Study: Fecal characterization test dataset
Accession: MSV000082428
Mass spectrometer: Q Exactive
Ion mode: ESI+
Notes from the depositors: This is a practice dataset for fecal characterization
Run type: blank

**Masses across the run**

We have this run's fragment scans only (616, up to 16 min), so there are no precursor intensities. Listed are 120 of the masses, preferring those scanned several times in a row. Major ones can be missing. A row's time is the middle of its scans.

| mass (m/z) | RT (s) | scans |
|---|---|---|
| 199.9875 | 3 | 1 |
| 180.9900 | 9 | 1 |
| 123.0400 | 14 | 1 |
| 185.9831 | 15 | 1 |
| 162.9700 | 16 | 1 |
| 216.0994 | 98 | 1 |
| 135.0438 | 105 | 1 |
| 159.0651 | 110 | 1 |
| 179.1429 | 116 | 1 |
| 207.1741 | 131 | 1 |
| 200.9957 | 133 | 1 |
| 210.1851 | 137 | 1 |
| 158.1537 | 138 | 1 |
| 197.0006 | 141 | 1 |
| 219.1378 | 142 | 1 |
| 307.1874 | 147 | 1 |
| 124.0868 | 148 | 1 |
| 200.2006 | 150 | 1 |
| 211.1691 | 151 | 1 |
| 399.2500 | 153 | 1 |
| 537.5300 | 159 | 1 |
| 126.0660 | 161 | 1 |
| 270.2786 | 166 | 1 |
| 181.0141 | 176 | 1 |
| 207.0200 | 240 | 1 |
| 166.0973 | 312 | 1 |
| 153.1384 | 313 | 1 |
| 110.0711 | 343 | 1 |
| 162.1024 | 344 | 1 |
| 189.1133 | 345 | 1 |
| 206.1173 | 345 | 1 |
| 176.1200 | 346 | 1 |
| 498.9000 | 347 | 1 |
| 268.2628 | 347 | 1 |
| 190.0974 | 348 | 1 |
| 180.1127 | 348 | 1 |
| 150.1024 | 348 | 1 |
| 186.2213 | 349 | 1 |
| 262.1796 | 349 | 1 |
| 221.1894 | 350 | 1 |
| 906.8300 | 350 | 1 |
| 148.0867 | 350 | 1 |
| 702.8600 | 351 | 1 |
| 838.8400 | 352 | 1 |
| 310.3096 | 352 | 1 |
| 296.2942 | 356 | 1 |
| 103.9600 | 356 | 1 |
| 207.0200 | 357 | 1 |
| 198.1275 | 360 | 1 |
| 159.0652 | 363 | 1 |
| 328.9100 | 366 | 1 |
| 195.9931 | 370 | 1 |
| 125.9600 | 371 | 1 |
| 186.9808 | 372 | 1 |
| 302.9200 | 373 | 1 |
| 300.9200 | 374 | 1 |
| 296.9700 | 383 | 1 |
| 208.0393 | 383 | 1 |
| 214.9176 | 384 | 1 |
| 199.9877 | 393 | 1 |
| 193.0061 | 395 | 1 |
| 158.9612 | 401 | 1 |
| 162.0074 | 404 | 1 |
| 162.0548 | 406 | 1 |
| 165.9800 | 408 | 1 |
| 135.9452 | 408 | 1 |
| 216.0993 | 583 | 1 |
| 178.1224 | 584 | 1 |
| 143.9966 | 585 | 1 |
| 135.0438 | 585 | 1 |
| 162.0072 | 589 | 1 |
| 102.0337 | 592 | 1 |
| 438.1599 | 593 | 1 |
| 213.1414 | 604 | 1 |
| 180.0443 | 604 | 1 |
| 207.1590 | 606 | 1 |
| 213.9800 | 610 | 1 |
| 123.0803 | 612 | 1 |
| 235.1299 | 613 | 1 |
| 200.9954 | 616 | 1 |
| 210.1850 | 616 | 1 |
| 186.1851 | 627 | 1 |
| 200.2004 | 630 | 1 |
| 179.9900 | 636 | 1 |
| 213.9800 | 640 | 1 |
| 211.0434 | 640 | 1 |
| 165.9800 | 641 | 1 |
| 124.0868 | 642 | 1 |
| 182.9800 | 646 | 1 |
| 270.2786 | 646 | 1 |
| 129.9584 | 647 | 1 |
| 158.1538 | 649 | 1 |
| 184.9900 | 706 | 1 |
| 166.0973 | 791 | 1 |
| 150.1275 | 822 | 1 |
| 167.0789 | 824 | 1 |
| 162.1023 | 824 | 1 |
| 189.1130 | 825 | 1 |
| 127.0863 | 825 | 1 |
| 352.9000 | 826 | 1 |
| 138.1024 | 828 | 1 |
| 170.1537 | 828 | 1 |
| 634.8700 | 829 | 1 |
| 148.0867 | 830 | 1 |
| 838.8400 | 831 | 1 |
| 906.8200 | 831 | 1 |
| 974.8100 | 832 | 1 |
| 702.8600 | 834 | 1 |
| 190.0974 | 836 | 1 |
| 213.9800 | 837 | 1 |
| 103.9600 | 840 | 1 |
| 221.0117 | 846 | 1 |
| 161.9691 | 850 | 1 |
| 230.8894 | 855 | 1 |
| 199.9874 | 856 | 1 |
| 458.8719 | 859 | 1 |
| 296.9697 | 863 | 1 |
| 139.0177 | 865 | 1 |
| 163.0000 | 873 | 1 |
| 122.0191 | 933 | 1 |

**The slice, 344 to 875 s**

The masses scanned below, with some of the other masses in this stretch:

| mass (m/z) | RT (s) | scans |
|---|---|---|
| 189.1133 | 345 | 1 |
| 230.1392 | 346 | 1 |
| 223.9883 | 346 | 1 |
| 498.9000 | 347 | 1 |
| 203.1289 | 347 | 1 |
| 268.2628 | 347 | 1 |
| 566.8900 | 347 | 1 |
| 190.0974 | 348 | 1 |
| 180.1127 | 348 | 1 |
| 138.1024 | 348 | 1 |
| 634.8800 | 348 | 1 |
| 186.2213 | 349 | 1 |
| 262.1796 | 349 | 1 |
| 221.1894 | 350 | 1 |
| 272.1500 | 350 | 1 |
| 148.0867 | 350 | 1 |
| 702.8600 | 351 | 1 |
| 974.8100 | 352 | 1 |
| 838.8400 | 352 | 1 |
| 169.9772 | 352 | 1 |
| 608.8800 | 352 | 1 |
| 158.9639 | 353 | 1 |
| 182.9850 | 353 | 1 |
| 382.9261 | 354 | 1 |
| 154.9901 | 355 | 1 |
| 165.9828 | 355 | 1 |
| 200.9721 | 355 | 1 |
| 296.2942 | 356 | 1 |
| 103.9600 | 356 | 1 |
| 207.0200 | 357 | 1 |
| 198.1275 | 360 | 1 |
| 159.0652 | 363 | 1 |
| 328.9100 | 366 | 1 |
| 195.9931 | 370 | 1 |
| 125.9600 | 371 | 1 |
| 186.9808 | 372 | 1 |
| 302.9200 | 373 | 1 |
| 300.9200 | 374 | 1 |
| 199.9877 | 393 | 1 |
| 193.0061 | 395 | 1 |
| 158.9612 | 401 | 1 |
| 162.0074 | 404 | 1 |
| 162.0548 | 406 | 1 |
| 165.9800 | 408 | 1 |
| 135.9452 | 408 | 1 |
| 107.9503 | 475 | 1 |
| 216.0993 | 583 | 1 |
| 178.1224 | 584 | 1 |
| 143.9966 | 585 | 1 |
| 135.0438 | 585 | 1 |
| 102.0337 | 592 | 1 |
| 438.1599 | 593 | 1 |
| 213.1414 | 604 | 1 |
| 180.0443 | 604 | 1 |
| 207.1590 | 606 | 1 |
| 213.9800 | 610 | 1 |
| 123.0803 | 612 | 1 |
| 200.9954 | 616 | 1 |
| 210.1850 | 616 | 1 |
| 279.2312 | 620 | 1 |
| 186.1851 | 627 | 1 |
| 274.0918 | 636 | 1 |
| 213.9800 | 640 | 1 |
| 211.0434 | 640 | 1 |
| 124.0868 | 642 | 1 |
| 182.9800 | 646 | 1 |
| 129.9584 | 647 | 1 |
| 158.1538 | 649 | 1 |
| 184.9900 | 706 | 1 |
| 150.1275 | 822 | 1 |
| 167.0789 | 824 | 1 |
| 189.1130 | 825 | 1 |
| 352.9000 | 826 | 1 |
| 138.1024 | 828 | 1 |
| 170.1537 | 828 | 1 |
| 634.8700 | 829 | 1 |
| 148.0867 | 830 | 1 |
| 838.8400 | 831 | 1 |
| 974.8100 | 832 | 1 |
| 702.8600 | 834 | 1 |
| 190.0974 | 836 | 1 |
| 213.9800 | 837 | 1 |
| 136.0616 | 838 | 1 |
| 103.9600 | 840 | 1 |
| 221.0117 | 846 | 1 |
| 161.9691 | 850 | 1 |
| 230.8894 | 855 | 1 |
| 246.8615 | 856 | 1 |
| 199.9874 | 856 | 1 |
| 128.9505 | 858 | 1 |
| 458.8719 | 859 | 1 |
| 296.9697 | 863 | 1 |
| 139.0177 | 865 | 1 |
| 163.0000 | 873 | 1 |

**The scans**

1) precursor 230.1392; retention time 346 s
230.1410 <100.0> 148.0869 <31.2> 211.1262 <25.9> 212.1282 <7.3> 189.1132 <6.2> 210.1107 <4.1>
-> Ion C12H16N5+, likely [M+H]+ of C12H15N5; structure open. A better scan would help confirm this. Confidence 0.91.
Peak formulas, by exact mass:
  148.0869: C8H10N3+ loss of C4H6N2
  189.1132: C10H13N4+ loss of C2H3N
  230.1410: precursor
Structure candidates for C12H15N5 [M+H]+, most likely first:
  Cc1cc(Nc2cc(C)nc(C)n2)nc(C)n1 (17%)
  Cc1cc(Nc2nc(C)cc(C)n2)nc(C)n1 (in silico) (5%)
  Cc1cc(C)nc(Nc2nc(C)cc(C)n2)n1 (4%)
  Cc1cc(C)nc(Cc2nc(C)nc(C)n2)n1 (3%)
  none of these (71%)

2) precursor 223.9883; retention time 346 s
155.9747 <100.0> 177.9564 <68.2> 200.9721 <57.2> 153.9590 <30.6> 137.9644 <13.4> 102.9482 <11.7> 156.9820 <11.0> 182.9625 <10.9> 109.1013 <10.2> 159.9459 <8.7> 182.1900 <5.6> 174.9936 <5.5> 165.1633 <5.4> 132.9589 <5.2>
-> Likely inorganic or metal-containing ion. Confidence 0.80.

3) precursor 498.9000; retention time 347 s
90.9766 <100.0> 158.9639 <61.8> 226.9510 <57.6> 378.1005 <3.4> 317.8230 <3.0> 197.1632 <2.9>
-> Likely salt cluster ion. Confidence 0.96.

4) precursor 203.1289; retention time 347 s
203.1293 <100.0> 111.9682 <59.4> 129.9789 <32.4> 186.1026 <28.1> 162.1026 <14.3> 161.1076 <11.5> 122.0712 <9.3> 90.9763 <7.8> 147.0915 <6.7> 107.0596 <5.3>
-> The ion is C11H15N4+.

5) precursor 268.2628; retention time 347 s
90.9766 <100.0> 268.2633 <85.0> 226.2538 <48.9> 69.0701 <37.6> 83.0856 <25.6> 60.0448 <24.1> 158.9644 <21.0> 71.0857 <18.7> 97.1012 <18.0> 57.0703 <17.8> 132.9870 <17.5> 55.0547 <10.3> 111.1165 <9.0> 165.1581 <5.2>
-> Best ion formula, uncertain: C17H34NO+. Confidence 0.80.
Peak formulas, by exact mass:
  55.0547: C4H7+
  57.0703: C4H9+
  60.0448: C2H6NO+
  69.0701: C5H9+ loss of C12H25NO
  71.0857: C5H11+ loss of C12H23NO
  83.0856: C6H11+ loss of C11H23NO
  97.1012: C7H13+ loss of C10H21NO
  111.1165: C8H15+ loss of C9H19NO
  226.2538: C15H32N+ loss of C2H2O
  268.2633: precursor
Structure candidates for C17H33NO [M+H]+, most likely first:
  N-[(E)-pentadec-2-enyl]acetamide, CCCCCCCCCCCCC=CCNC(C)=O (22%)
  none of these (78%)

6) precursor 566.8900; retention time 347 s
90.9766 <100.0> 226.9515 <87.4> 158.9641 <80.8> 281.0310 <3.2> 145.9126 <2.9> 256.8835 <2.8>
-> Likely salt cluster ion. Confidence 0.80.

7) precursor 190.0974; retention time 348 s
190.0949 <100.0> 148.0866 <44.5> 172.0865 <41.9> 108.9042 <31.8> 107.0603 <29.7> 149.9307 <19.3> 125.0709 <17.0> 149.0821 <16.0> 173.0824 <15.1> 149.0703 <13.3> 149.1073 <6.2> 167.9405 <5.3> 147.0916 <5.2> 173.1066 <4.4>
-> Neutral losses: H2O to 172.0865, C2H2O to 148.0866, HNCO to 147.0916. No confident formula. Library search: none.

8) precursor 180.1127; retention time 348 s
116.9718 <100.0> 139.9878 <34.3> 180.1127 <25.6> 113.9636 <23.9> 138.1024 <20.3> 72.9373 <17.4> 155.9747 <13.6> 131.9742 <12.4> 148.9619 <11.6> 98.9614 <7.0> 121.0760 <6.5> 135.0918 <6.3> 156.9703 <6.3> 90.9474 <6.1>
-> Best ion formula, uncertain: C9H14N3O+. A better scan would help confirm this. Much of the strong signal is not assigned to this ion.

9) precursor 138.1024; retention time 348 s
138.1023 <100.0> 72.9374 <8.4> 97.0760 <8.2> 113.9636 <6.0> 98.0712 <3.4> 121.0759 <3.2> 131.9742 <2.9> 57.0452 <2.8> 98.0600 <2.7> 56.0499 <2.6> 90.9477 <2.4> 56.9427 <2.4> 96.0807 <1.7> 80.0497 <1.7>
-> The ion is C7H12N3+. Confidence 1.00.
Peak formulas, by exact mass:
  56.0499: C3H6N+ loss of C4H6N2
  57.0452: C2H5N2+ loss of C5H7N
  80.0497: C5H6N+ loss of C2H6N2
  96.0807: C6H10N+ loss of CH2N2
  97.0760: C5H9N2+ loss of C2H3N
  98.0712: C4H8N3+ loss of C3H4
  121.0759: C7H9N2+ loss of NH3
  138.1023: precursor

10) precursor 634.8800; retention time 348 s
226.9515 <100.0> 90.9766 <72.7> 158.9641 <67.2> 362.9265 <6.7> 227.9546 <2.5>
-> Likely salt cluster ion. Confidence 0.80.

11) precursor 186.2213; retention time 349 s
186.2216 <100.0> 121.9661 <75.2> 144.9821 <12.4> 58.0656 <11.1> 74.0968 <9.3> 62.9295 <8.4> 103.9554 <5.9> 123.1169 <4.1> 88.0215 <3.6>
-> Best ion formula, uncertain: C12H28N+.

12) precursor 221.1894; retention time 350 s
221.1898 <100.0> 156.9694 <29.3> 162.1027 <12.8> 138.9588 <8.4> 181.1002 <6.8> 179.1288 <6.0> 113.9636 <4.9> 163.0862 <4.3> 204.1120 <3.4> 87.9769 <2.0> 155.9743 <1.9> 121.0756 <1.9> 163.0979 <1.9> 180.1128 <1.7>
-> Best ion formula, uncertain: C15H25O+. This spectrum alone may not be enough to confirm it.

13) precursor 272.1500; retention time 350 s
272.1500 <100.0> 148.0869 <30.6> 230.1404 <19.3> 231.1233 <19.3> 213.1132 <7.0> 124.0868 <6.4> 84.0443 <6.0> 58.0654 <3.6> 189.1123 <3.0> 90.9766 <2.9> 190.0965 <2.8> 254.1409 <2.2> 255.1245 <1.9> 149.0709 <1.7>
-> Neutral losses: C2H2O to 230.1404. No confident formula. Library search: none.

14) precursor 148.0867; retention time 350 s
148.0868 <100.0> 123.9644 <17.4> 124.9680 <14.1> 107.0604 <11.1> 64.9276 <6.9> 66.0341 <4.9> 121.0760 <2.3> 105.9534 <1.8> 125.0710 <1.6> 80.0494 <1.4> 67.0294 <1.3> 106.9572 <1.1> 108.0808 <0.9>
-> The ion is C8H10N3+. Possibly formed in the source.

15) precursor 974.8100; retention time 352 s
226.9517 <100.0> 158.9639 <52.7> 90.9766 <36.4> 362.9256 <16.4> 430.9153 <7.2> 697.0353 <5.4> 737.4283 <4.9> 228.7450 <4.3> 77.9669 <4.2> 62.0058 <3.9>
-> Likely salt cluster ion. Confidence 0.88.

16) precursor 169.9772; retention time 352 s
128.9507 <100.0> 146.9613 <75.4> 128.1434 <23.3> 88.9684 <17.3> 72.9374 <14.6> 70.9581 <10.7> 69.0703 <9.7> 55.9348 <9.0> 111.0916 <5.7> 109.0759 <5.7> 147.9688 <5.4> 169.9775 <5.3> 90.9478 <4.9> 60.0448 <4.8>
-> Likely inorganic or metal-containing ion. Confidence 0.80.

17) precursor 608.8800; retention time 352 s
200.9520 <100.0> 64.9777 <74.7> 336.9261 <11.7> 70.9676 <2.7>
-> Likely inorganic or metal-containing ion. Confidence 0.80.

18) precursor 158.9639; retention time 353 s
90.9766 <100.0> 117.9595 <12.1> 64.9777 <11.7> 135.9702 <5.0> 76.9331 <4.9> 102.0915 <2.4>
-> Likely salt cluster ion. Confidence 0.80.

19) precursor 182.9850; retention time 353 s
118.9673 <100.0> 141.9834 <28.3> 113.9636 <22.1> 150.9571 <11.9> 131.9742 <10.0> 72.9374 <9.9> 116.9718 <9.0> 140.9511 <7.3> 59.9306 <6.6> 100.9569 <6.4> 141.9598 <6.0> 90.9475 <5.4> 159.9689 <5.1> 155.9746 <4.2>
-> Likely inorganic or metal-containing ion. Confidence 0.80.

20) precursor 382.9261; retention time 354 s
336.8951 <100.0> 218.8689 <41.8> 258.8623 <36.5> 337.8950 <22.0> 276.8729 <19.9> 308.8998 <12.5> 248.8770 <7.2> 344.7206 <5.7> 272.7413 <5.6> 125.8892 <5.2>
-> Likely inorganic or metal-containing ion. Confidence 0.80.

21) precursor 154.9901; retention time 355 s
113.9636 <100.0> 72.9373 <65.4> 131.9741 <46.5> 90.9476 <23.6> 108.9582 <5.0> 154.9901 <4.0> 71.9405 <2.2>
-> Likely inorganic or metal-containing ion. Confidence 0.80.

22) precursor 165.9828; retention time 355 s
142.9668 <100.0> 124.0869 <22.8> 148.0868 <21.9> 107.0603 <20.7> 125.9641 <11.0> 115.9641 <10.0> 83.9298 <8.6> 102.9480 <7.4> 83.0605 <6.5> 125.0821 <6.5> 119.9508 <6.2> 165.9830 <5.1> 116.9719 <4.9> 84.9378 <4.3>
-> Likely inorganic or metal-containing ion. Confidence 0.80.

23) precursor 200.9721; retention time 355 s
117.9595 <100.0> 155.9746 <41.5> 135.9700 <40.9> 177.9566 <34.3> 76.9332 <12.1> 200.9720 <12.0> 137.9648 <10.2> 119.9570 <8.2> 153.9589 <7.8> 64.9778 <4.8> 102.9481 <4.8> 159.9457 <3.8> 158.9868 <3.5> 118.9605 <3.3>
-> Likely inorganic or metal-containing ion. Confidence 0.80.

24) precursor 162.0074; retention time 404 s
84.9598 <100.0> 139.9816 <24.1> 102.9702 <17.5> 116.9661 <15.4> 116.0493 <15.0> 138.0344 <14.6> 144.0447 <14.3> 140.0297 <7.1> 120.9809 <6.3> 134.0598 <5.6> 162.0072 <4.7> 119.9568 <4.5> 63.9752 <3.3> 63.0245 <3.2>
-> Likely inorganic or metal-containing ion. Confidence 0.80.

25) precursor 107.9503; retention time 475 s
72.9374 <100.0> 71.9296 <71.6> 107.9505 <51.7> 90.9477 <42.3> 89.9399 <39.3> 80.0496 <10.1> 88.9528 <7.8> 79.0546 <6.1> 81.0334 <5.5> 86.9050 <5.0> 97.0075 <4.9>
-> Likely inorganic or metal-containing ion. Confidence 0.80.

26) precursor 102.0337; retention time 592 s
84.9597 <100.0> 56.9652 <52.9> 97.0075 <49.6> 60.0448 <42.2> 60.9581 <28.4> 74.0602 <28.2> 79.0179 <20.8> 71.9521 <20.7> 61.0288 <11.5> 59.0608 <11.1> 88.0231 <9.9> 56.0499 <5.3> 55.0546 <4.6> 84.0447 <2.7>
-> No confident formula. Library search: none.

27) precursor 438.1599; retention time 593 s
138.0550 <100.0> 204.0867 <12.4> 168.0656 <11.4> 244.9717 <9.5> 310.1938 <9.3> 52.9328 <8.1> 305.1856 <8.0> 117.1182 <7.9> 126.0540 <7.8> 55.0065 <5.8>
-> No confident formula. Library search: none.

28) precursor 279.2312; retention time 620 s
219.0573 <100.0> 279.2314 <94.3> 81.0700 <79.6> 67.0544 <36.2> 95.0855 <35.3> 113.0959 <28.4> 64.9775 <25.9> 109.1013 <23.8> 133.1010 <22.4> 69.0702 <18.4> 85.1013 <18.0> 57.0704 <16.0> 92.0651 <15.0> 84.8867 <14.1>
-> Ion C18H31O2+, likely [M+H]+ of C18H30O2; structure open. Confidence 0.72.
Peak formulas, by exact mass:
  57.0704: C4H9+
  67.0544: C5H7+
  69.0702: C5H9+
  81.0700: C6H9+ loss of C12H22O2
  85.1013: C6H13+ loss of C12H18O2
  95.0855: C7H11+ loss of C11H20O2
  109.1013: C8H13+ loss of C10H18O2
  113.0959: C7H13O+ loss of C11H18O
  133.1010: C10H13+ loss of C8H18O2
  279.2314: precursor

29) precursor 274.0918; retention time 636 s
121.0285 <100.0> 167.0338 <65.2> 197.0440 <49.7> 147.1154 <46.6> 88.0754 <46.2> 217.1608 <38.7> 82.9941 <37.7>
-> The ion is C11H16NO7+. Confidence 1.00. Class: Carboxylic acids and derivatives.
Peak formulas, by exact mass:
  88.0754: C4H10NO+ loss of C7H6O6
  121.0285: C7H5O2+ loss of C4H11NO5
  167.0338: C8H7O4+ loss of C3H9NO3
  197.0440: C9H9O5+ loss of C2H7NO2

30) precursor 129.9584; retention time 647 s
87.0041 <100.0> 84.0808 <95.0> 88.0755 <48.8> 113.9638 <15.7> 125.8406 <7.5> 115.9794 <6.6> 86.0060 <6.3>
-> No confident formula. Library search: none.

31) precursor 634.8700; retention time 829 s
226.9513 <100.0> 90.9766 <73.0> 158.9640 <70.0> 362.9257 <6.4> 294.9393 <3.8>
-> Likely inorganic or metal-containing ion. Confidence 0.80.

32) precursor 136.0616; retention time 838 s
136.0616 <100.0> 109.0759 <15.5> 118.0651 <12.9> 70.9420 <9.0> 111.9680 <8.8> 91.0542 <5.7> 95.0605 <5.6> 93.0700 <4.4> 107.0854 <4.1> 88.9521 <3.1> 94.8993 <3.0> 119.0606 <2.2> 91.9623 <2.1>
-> Best ion formula, uncertain: C5H6N5+.

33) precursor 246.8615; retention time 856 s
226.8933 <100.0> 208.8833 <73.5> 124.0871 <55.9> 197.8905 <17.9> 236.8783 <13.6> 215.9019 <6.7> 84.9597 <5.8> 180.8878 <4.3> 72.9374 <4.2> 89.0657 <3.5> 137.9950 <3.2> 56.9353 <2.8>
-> Likely inorganic or metal-containing ion. Confidence 0.80.

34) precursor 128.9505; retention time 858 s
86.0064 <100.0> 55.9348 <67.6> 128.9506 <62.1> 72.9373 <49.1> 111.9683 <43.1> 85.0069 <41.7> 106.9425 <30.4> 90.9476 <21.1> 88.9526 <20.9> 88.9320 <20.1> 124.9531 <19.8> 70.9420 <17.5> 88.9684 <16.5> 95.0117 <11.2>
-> Likely inorganic or metal-containing ion. Confidence 0.80.

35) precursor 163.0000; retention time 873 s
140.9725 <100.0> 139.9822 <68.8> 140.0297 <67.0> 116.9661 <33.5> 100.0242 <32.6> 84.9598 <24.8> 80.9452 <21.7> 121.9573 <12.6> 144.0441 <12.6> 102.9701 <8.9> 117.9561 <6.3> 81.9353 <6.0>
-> Likely inorganic or metal-containing ion. Confidence 0.65.

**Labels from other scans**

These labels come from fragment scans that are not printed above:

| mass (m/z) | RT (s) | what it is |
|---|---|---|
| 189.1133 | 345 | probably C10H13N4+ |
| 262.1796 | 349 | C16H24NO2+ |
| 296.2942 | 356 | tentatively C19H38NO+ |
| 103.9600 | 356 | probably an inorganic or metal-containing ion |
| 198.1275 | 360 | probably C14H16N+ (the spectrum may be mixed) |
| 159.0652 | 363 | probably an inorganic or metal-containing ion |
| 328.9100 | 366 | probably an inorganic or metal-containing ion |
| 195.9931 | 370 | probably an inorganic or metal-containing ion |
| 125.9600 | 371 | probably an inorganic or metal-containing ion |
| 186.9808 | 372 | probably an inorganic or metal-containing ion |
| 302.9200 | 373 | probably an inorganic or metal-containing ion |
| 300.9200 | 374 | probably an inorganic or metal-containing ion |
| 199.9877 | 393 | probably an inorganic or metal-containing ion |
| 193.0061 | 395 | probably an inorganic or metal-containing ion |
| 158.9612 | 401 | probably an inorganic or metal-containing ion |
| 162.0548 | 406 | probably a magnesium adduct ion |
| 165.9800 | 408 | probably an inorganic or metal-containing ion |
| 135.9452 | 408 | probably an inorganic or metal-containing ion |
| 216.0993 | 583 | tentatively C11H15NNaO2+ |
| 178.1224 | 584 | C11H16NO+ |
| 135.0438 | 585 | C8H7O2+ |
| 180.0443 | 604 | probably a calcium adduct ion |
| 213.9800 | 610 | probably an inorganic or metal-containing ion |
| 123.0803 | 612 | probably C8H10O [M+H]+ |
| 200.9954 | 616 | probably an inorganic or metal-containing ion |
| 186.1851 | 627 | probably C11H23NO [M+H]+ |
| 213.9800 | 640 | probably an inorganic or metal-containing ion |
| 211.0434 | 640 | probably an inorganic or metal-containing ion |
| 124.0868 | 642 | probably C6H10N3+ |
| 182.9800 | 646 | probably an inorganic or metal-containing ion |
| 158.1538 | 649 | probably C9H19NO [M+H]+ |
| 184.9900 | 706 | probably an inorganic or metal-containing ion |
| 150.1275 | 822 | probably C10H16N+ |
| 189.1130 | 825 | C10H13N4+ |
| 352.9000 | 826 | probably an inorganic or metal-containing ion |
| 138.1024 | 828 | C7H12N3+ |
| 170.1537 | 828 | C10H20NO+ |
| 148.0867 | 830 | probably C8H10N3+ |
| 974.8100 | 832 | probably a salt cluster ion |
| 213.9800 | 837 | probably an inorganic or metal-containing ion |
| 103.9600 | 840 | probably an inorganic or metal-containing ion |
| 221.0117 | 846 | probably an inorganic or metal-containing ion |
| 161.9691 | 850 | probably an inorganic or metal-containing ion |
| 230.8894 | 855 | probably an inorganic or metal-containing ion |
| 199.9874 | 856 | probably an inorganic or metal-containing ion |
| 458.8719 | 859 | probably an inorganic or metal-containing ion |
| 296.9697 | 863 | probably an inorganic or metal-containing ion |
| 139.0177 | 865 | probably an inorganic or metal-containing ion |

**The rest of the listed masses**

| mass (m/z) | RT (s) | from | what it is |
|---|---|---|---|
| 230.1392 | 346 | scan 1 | probably C12H15N5 [M+H]+ |
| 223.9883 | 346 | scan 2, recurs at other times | probably an inorganic or metal-containing ion (perhaps background, or a peak's tail) |
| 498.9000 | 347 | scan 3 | probably a salt cluster ion |
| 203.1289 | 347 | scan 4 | probably C11H15N4+ |
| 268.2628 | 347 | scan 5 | tentatively C17H34NO+ |
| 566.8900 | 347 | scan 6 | probably a salt cluster ion |
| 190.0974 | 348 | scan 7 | unlabelled |
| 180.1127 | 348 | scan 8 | tentatively C9H14N3O+ (the spectrum may be mixed) |
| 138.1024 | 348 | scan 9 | C7H12N3+ |
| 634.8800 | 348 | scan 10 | probably a salt cluster ion |
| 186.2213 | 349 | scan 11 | tentatively C12H28N+ |
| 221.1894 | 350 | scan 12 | tentatively C15H25O+ |
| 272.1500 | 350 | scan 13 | unlabelled |
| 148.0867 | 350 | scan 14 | probably C8H10N3+ |
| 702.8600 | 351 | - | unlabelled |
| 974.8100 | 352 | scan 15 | probably a salt cluster ion |
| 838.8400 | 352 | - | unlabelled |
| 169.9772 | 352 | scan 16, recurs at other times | probably an inorganic or metal-containing ion (perhaps background, or a peak's tail) |
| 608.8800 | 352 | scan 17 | probably an inorganic or metal-containing ion |
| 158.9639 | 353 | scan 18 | probably a salt cluster ion |
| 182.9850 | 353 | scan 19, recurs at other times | probably an inorganic or metal-containing ion (perhaps background, or a peak's tail) |
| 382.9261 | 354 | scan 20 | probably an inorganic or metal-containing ion |
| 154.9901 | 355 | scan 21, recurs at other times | probably an inorganic or metal-containing ion (perhaps background, or a peak's tail) |
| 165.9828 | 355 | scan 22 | probably an inorganic or metal-containing ion |
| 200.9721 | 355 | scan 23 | probably an inorganic or metal-containing ion |
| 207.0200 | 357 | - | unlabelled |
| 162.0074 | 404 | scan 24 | probably an inorganic or metal-containing ion |
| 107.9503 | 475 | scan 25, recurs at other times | probably an inorganic or metal-containing ion (perhaps background, or a peak's tail) |
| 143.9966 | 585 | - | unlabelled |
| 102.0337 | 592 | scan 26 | unlabelled |
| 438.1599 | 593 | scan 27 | unlabelled |
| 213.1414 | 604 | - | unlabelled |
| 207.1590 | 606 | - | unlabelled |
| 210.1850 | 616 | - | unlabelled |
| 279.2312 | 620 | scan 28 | probably C18H30O2 [M+H]+ |
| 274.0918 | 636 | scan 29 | C11H16NO7+ |
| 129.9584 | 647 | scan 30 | unlabelled |
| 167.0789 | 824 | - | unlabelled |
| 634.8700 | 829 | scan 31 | probably an inorganic or metal-containing ion |
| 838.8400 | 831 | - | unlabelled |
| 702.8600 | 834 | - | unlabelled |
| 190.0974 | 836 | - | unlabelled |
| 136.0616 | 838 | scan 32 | tentatively C5H6N5+ |
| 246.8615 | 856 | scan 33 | probably an inorganic or metal-containing ion |
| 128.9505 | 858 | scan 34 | probably an inorganic or metal-containing ion |
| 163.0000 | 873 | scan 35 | probably an inorganic or metal-containing ion |